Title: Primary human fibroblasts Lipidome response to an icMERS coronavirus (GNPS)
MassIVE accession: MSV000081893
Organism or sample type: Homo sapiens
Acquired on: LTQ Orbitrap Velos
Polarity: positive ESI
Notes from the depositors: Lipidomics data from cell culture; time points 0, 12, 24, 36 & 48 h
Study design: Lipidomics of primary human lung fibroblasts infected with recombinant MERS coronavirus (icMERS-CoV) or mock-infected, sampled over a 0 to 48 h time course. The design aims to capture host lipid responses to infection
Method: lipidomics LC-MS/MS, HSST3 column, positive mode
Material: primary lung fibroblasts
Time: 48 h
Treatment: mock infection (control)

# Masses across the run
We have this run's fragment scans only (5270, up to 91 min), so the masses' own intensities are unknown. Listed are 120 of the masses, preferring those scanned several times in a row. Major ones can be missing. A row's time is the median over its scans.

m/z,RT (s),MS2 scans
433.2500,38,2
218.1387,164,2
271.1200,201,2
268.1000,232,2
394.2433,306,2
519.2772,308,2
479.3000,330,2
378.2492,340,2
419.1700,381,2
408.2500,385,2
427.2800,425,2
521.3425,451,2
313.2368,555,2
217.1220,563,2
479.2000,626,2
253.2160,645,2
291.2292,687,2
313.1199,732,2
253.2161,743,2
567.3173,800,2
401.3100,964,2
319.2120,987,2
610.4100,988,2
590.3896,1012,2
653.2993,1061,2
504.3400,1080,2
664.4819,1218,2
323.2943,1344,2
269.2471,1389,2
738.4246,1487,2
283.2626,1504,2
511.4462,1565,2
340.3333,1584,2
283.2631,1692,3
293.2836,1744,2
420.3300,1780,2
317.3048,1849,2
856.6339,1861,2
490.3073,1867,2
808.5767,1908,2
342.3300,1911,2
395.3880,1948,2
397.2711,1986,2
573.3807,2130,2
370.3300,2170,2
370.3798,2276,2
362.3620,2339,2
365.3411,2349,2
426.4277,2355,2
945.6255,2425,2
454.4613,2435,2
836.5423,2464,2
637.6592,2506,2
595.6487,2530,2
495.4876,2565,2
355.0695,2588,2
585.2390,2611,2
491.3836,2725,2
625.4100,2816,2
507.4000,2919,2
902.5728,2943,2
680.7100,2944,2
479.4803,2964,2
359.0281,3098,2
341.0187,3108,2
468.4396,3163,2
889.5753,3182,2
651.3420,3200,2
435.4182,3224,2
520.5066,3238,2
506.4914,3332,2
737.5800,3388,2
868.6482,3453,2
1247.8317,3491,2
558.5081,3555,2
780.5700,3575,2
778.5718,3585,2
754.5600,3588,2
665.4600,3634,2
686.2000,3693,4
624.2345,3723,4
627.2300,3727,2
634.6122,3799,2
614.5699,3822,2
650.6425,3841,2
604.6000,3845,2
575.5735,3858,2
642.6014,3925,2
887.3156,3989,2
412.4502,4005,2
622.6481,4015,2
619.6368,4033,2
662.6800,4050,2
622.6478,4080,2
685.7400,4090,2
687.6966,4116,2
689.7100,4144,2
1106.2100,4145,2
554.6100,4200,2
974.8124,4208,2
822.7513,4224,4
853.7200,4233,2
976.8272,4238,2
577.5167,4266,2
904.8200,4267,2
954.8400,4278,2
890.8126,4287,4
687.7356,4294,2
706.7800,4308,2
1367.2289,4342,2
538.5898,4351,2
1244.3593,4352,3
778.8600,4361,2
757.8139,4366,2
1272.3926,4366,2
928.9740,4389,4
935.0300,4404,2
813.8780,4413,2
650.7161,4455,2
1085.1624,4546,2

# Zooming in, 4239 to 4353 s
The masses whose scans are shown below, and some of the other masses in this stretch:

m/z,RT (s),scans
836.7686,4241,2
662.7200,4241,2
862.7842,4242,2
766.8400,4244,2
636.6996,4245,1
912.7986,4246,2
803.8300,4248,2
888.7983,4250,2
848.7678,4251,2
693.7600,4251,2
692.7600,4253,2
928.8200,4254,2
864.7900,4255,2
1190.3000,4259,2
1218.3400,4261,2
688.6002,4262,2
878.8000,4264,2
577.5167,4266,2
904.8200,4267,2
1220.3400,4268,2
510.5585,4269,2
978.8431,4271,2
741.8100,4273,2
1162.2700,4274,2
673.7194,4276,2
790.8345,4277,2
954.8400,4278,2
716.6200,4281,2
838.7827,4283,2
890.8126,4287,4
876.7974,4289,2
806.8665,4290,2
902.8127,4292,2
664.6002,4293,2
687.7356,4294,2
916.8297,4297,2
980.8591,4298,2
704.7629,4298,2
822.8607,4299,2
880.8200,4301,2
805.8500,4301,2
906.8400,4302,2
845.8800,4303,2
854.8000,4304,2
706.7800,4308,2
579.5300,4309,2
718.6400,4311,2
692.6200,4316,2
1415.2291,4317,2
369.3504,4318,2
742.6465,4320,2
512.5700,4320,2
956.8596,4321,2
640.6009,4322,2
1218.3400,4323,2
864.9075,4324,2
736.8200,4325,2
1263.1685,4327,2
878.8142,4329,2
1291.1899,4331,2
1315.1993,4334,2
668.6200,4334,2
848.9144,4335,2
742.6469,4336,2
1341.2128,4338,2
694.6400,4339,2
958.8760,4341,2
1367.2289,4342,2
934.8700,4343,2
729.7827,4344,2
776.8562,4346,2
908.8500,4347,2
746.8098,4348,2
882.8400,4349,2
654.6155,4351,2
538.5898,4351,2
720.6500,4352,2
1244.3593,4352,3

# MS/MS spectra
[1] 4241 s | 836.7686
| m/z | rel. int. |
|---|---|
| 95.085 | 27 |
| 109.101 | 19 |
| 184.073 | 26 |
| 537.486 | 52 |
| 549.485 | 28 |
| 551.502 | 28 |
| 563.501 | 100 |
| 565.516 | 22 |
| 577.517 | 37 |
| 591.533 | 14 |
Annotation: [M+NH4]+ of TG 49:1, C52H98O6 (rule-based lipid annotation).
Annotated peaks: 95.085 C7H11+ | 109.101 C8H13+ | 537.486 C34H65O4+ | 549.485 C35H65O4+ | 551.502 C35H67O4+ | 563.501 C36H67O4+ | 565.516 C36H69O4+ | 577.517 C37H69O4+ | 591.533 C38H71O4+

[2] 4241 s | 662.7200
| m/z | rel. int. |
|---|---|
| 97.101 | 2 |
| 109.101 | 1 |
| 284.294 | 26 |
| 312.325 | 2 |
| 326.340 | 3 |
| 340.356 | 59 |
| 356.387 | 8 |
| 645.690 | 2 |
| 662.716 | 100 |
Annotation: Best ion formula, uncertain: C45H92NO+.
Annotated peaks: 284.294 C18H38NO+ | 326.340 C21H44NO+ | 340.356 C22H46NO+ | 356.387 C23H50NO+ | 662.716 C45H92NO+ (precursor)
Possible structures for C45H91NO [M+H]+ (probability): CCCCCCCCCCCCCCCCCCCCCCCNC(=O)CCCCCCCCCCCCCCCCCCCCC (in silico) 0.17 | other 0.83

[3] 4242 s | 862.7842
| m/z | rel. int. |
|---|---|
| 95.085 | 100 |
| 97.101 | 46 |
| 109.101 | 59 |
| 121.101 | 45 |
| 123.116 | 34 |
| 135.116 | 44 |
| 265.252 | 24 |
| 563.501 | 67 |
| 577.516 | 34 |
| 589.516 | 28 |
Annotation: [M+NH4]+ of TG 51:2, C54H100O6 (rule-based lipid annotation).
Annotated peaks: 95.085 C7H11+ | 97.101 C7H13+ | 109.101 C8H13+ | 121.101 C9H13+ | 123.116 C9H15+ | 135.116 C10H15+ | 265.252 C18H33O+ | 563.501 C36H67O4+ | 577.516 C37H69O4+ | 589.516 C38H69O4+

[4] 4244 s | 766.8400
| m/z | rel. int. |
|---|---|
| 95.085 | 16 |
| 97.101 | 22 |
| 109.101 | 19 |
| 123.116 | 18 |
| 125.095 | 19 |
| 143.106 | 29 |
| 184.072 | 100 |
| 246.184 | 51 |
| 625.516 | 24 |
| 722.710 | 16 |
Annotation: Low-mass fragments fit 123.116 C9H15+, 109.101 C8H13+, 97.101 C7H13+, 95.085 C7H11+.

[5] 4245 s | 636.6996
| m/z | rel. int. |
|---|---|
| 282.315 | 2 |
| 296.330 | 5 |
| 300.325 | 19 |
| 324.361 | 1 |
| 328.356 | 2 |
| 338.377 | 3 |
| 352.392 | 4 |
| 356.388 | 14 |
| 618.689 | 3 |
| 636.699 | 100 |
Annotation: Best ion formula, uncertain: C43H90NO+.
Annotated peaks: 282.315 C19H40N+ | 296.330 C20H42N+ | 300.325 C19H42NO+ | 324.361 C22H46N+ | 328.356 C21H46NO+ | 338.377 C23H48N+ | 352.392 C24H50N+ | 356.388 C23H50NO+ | 618.689 C43H88N+ (loss of H2O) | 636.699 C43H90NO+ (precursor)

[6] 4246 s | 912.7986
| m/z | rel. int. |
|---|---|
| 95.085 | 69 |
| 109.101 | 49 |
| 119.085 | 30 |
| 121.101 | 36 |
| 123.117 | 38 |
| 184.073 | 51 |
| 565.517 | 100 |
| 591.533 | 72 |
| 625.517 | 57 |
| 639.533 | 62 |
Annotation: Level 3: TG 55:5 | C58H102O6 | [M+NH4]+.
Annotated peaks: 95.085 C7H11+ | 109.101 C8H13+ | 119.085 C9H11+ | 121.101 C9H13+ | 123.117 C9H15+ | 565.517 C36H69O4+ | 591.533 C38H71O4+ | 625.517 C41H69O4+ | 639.533 C42H71O4+

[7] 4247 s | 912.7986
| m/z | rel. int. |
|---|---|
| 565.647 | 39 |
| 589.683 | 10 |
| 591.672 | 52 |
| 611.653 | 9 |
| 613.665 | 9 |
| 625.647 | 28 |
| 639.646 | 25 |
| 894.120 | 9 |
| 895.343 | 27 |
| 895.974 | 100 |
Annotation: Best ion formula, uncertain: C58H106NO6+.

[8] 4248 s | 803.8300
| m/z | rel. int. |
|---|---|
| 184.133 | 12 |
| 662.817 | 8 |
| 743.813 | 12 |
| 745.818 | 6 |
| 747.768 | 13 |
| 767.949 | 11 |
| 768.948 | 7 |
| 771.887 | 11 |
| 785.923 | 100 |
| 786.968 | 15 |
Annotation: Mass differences fit C4H8 to 747.768, C2H4O2 to 743.813.

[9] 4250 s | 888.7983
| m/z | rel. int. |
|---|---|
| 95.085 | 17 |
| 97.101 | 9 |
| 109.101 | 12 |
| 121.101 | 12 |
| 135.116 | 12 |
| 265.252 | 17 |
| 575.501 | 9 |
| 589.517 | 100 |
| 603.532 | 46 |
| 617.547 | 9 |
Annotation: [M+NH4]+ of TG 53:3, C56H102O6 (rule-based lipid annotation).
Annotated peaks: 95.085 C7H11+ | 97.101 C7H13+ | 109.101 C8H13+ | 121.101 C9H13+ | 135.116 C10H15+ | 265.252 C18H33O+ | 575.501 C37H67O4+ | 589.517 C38H69O4+ | 603.532 C39H71O4+ | 617.547 C40H73O4+

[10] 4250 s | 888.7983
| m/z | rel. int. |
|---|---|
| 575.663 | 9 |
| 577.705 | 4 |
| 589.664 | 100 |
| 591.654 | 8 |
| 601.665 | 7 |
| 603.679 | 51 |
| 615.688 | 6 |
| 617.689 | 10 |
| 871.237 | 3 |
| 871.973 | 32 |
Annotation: Best ion formula, uncertain: C56H106NO6+.
Annotated peaks: 589.664 C42H85+ | 601.665 C43H85+ | 603.679 C43H87+ | 617.689 C44H89+

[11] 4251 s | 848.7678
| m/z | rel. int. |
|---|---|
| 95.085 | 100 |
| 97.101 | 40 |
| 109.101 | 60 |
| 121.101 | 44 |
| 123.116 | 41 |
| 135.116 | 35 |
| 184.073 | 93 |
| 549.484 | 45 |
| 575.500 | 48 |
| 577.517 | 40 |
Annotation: [M+NH4]+ of TG 50:2, C53H98O6 (rule-based lipid annotation).
Annotated peaks: 95.085 C7H11+ | 97.101 C7H13+ | 109.101 C8H13+ | 121.101 C9H13+ | 123.116 C9H15+ | 135.116 C10H15+ | 549.484 C35H65O4+ | 575.500 C37H67O4+ | 577.517 C37H69O4+

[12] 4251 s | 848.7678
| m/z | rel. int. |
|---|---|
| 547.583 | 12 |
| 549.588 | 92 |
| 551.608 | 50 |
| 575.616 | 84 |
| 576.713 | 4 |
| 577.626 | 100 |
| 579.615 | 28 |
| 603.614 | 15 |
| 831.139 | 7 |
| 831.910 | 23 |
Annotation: Best ion formula, uncertain: C53H102NO6+.
Annotated peaks: 547.583 C38H75O+ | 551.608 C38H79O+ | 575.616 C40H79O+ | 577.626 C40H81O+

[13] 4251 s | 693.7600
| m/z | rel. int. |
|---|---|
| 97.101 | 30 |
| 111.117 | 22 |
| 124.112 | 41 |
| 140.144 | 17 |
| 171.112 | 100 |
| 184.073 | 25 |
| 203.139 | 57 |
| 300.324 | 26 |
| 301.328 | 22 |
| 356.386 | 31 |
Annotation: Low-mass fragments fit 140.144 C9H18N+, 124.112 C8H14N+, 111.117 C8H15+, 97.101 C7H13+.

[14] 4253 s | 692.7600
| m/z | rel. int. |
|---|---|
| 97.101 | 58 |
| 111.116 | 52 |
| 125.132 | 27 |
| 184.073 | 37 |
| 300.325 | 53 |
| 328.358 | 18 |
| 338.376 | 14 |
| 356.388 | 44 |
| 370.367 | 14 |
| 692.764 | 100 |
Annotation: Likely inorganic or metal-containing ion. A better scan would help confirm this.

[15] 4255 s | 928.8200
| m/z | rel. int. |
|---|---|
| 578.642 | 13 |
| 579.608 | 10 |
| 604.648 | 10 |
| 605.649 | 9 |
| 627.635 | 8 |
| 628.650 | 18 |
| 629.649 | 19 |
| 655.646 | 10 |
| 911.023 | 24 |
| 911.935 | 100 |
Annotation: Best ion formula, uncertain: C59H108NO6+. What was isolated is the M+2 isotope of that ion.

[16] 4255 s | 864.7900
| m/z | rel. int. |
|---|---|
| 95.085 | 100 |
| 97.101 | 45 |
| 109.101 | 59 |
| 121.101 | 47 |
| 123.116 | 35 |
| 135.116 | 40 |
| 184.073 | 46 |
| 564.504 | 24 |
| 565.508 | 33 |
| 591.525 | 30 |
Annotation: Low-mass fragments fit 135.116 C10H15+, 123.116 C9H15+, 121.101 C9H13+, 109.101 C8H13+, 97.101 C7H13+, 95.085 C7H11+.

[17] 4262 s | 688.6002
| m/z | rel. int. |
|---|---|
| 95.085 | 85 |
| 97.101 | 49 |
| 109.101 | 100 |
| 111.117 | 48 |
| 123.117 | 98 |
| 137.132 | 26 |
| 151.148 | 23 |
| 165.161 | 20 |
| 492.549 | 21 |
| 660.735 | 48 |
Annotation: Best ion formula, uncertain: C47H78NO2+.
Annotated peaks: 95.085 C7H11+ | 97.101 C7H13+ | 109.101 C8H13+ | 111.117 C8H15+ | 123.117 C9H15+ | 137.132 C10H17+ | 151.148 C11H19+ | 492.549 C34H70N+

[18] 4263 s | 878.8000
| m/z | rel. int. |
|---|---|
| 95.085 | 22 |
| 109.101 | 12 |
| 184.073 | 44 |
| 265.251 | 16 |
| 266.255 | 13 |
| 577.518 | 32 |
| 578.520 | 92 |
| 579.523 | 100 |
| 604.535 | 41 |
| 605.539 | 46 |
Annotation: Low-mass fragments fit 109.101 C8H13+, 95.085 C7H11+.

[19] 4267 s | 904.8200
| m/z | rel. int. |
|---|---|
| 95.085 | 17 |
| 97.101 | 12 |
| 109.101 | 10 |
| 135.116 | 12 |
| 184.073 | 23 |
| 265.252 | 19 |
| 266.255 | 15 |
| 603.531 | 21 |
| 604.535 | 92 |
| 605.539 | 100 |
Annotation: Best ion formula, uncertain: C57H108NO6+. What was isolated is the M+2 isotope of that ion.

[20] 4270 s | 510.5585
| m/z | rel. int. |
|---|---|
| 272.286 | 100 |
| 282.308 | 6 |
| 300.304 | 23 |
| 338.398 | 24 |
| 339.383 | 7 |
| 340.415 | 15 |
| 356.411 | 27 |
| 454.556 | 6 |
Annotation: Composition C34H72NO+; not identified further. A better scan would help confirm this. Some main peaks are unassigned, so the spectrum may be mixed.

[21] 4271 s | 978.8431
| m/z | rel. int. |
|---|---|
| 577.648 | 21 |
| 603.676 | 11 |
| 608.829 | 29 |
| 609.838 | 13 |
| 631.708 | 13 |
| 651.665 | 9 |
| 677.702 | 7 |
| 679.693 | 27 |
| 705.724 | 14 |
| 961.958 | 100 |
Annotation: Best ion formula, uncertain: C63H112NO6+. A better scan would help confirm this.

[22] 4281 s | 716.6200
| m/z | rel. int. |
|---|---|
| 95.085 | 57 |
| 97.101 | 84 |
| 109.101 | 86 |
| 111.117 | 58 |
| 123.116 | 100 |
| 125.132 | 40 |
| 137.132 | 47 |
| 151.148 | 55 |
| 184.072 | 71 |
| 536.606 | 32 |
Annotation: Low-mass fragments fit 151.148 C11H19+, 137.132 C10H17+, 125.132 C9H17+, 123.116 C9H15+, 111.117 C8H15+, 109.101 C8H13+, 97.101 C7H13+, 95.085 C7H11+. Candidate ion formulas, none certain: C45H82NO5+, score 0.29.

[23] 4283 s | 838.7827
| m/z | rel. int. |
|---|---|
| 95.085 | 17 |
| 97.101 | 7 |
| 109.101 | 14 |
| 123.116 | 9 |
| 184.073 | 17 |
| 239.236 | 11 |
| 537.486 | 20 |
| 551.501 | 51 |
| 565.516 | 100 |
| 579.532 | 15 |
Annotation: [M+NH4]+ of TG 49:0, C52H100O6 (rule-based lipid annotation).
Annotated peaks: 95.085 C7H11+ | 97.101 C7H13+ | 109.101 C8H13+ | 123.116 C9H15+ | 239.236 C16H31O+ | 537.486 C34H65O4+ | 551.501 C35H67O4+ | 565.516 C36H69O4+ | 579.532 C37H71O4+

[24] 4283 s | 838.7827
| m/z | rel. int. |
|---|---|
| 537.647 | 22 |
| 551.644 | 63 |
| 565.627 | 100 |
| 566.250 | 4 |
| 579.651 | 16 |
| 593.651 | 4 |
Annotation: Composition C52H104NO6+; not identified further. A better scan would help confirm this.

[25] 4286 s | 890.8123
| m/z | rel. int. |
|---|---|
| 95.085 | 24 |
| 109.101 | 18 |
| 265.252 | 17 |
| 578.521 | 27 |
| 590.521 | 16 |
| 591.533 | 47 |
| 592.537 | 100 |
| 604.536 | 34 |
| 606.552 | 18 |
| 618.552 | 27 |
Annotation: Level 3: TG 53:2 | C56H104O6 | [M+NH4]+.
Annotated peaks: 95.085 C7H11+ | 109.101 C8H13+ | 265.252 C18H33O+ | 591.533 C38H71O4+

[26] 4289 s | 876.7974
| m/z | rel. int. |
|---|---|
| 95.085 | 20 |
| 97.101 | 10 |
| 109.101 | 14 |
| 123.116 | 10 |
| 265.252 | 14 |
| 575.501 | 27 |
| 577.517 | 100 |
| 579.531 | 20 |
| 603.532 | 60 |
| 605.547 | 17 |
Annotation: triacylglycerol; TG 52:2; C55H102O6; [M+NH4]+.
Annotated peaks: 95.085 C7H11+ | 97.101 C7H13+ | 109.101 C8H13+ | 123.116 C9H15+ | 265.252 C18H33O+ | 575.501 C37H67O4+ | 577.517 C37H69O4+ | 579.531 C37H71O4+ | 603.532 C39H71O4+ | 605.547 C39H73O4+

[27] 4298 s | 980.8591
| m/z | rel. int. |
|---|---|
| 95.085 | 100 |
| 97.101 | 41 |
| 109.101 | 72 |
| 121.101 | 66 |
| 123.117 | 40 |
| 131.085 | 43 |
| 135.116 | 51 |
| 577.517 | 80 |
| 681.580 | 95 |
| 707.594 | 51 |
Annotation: triacylglycerol; TG 60:6; C63H110O6; [M+NH4]+.
Annotated peaks: 95.085 C7H11+ | 97.101 C7H13+ | 109.101 C8H13+ | 121.101 C9H13+ | 123.117 C9H15+ | 131.085 C10H11+ | 135.116 C10H15+ | 577.517 C37H69O4+ | 681.580 C45H77O4+ | 707.594 C47H79O4+

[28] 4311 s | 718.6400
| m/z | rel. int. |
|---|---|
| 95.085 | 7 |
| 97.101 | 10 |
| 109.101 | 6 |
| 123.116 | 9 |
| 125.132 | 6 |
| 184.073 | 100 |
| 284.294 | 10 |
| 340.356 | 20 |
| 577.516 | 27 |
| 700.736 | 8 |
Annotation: Low-mass fragments fit 125.132 C9H17+, 123.116 C9H15+, 109.101 C8H13+, 97.101 C7H13+, 95.085 C7H11+.

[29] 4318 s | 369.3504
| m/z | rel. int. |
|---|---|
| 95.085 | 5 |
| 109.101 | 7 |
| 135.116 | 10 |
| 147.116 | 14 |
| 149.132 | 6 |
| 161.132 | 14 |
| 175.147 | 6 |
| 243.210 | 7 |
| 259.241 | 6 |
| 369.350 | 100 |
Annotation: Composition C27H45+; not identified further.
Annotated peaks: 95.085 C7H11+ | 109.101 C8H13+ | 135.116 C10H15+ | 147.116 C11H15+ | 149.132 C11H17+ | 161.132 C12H17+ | 175.147 C13H19+ | 243.210 C18H27+ | 259.241 C19H31+ | 369.350 C27H45+ (precursor)

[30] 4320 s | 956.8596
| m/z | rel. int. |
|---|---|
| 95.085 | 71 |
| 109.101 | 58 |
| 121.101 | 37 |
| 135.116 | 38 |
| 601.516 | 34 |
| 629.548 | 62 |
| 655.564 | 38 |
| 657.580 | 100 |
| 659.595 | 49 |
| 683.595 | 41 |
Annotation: Level 3: TG 58:4 | C61H110O6 | [M+NH4]+.
Annotated peaks: 95.085 C7H11+ | 109.101 C8H13+ | 121.101 C9H13+ | 135.116 C10H15+ | 601.516 C39H69O4+ | 629.548 C41H73O4+ | 655.564 C43H75O4+ | 657.580 C43H77O4+ | 659.595 C43H79O4+ | 683.595 C45H79O4+

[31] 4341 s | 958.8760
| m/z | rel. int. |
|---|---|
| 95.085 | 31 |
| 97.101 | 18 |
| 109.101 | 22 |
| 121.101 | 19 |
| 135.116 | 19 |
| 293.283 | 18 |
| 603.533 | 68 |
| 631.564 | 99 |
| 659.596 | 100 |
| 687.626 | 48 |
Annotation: [M+NH4]+ of TG 58:3, C61H112O6 (rule-based lipid annotation).
Annotated peaks: 95.085 C7H11+ | 97.101 C7H13+ | 109.101 C8H13+ | 121.101 C9H13+ | 135.116 C10H15+ | 293.283 C20H37O+ | 603.533 C39H71O4+ | 631.564 C41H75O4+ | 659.596 C43H79O4+ | 687.626 C45H83O4+

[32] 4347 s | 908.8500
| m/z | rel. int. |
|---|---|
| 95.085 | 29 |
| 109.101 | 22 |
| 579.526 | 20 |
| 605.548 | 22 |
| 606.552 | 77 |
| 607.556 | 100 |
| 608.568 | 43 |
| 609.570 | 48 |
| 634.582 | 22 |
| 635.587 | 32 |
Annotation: Low-mass fragments fit 109.101 C8H13+, 95.085 C7H11+.

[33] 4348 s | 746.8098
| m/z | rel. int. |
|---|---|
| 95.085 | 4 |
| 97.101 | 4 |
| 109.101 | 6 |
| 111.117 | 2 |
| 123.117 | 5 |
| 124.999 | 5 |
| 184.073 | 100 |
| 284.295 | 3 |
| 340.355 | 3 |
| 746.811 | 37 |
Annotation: Low-mass fragments fit 123.117 C9H15+, 109.101 C8H13+.

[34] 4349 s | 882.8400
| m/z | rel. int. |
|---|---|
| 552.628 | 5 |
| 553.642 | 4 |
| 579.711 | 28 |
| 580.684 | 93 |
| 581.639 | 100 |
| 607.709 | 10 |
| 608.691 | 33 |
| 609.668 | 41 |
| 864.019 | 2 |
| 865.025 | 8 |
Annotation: Best ion formula, uncertain: C55H110NO6+. What was isolated is the M+2 isotope of that ion.

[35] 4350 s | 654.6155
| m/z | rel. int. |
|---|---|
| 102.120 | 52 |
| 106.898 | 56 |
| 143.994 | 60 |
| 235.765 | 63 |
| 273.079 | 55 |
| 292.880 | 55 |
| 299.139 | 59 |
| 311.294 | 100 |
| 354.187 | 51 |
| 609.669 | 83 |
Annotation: Best ion formula, uncertain: C44H80NO2+.

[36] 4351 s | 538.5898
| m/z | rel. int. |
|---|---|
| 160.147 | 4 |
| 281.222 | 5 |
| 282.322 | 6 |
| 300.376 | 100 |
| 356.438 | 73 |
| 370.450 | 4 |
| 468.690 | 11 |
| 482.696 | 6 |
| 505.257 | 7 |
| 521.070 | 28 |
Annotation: Composition C36H76NO+; not identified further. A better scan would help confirm this.

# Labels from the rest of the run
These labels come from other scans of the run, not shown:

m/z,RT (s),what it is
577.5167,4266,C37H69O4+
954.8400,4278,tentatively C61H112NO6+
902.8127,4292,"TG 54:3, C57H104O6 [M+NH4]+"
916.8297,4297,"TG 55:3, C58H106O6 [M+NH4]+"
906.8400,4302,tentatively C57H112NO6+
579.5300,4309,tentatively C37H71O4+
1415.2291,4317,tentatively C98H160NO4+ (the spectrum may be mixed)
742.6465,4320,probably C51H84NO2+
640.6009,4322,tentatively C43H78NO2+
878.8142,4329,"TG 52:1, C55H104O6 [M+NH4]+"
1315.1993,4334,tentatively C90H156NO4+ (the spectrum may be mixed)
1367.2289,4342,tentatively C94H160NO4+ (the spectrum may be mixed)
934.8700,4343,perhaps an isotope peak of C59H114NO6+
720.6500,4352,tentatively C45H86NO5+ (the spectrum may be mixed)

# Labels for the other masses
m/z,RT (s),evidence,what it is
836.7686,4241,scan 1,"TG 49:1, C52H98O6 [M+NH4]+"
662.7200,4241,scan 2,tentatively C45H92NO+
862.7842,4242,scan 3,"TG 51:2, C54H100O6 [M+NH4]+"
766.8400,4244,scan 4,no label
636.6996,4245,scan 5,tentatively C43H90NO+
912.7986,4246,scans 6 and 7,"TG 55:5, C58H102O6 [M+NH4]+"
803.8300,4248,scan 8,no label
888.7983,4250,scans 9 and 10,"TG 53:3, C56H102O6 [M+NH4]+"
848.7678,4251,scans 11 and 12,"TG 50:2, C53H98O6 [M+NH4]+"
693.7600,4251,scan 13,no label
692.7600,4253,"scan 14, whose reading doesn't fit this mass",no label
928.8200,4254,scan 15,perhaps an isotope peak of C59H108NO6+
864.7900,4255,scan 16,no label
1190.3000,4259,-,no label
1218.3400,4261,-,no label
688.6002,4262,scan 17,tentatively C47H78NO2+
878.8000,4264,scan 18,no label
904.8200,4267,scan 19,perhaps an isotope peak of C57H108NO6+
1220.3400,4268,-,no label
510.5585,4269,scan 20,probably C34H72NO+ (the spectrum may be mixed)
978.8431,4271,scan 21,tentatively C63H112NO6+
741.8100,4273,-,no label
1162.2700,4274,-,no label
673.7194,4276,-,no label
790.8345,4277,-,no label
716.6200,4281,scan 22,no label
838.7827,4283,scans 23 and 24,"TG 49:0, C52H100O6 [M+NH4]+"
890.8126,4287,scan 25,"TG 53:2, C56H104O6 [M+NH4]+"
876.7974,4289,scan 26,"TG 52:2, C55H102O6 [M+NH4]+"
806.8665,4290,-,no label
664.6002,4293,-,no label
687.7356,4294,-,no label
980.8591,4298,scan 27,"TG 60:6, C63H110O6 [M+NH4]+"
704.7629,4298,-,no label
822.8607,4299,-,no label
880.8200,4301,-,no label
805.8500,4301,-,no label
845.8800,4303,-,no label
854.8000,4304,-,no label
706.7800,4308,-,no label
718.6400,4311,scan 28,no label
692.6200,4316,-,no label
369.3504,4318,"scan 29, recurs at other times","C27H45+ (perhaps background, or a peak's tail)"
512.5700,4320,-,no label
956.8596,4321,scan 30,"TG 58:4, C61H110O6 [M+NH4]+"
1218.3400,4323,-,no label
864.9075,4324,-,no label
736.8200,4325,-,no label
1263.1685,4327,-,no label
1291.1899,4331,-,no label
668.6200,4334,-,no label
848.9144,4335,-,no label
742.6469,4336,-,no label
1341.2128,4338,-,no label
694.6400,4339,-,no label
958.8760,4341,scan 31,"TG 58:3, C61H112O6 [M+NH4]+"
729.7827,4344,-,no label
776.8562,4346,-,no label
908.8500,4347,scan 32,no label
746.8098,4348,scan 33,no label
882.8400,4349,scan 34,perhaps an isotope peak of C55H110NO6+
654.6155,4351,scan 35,tentatively C44H80NO2+
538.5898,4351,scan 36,probably C36H76NO+
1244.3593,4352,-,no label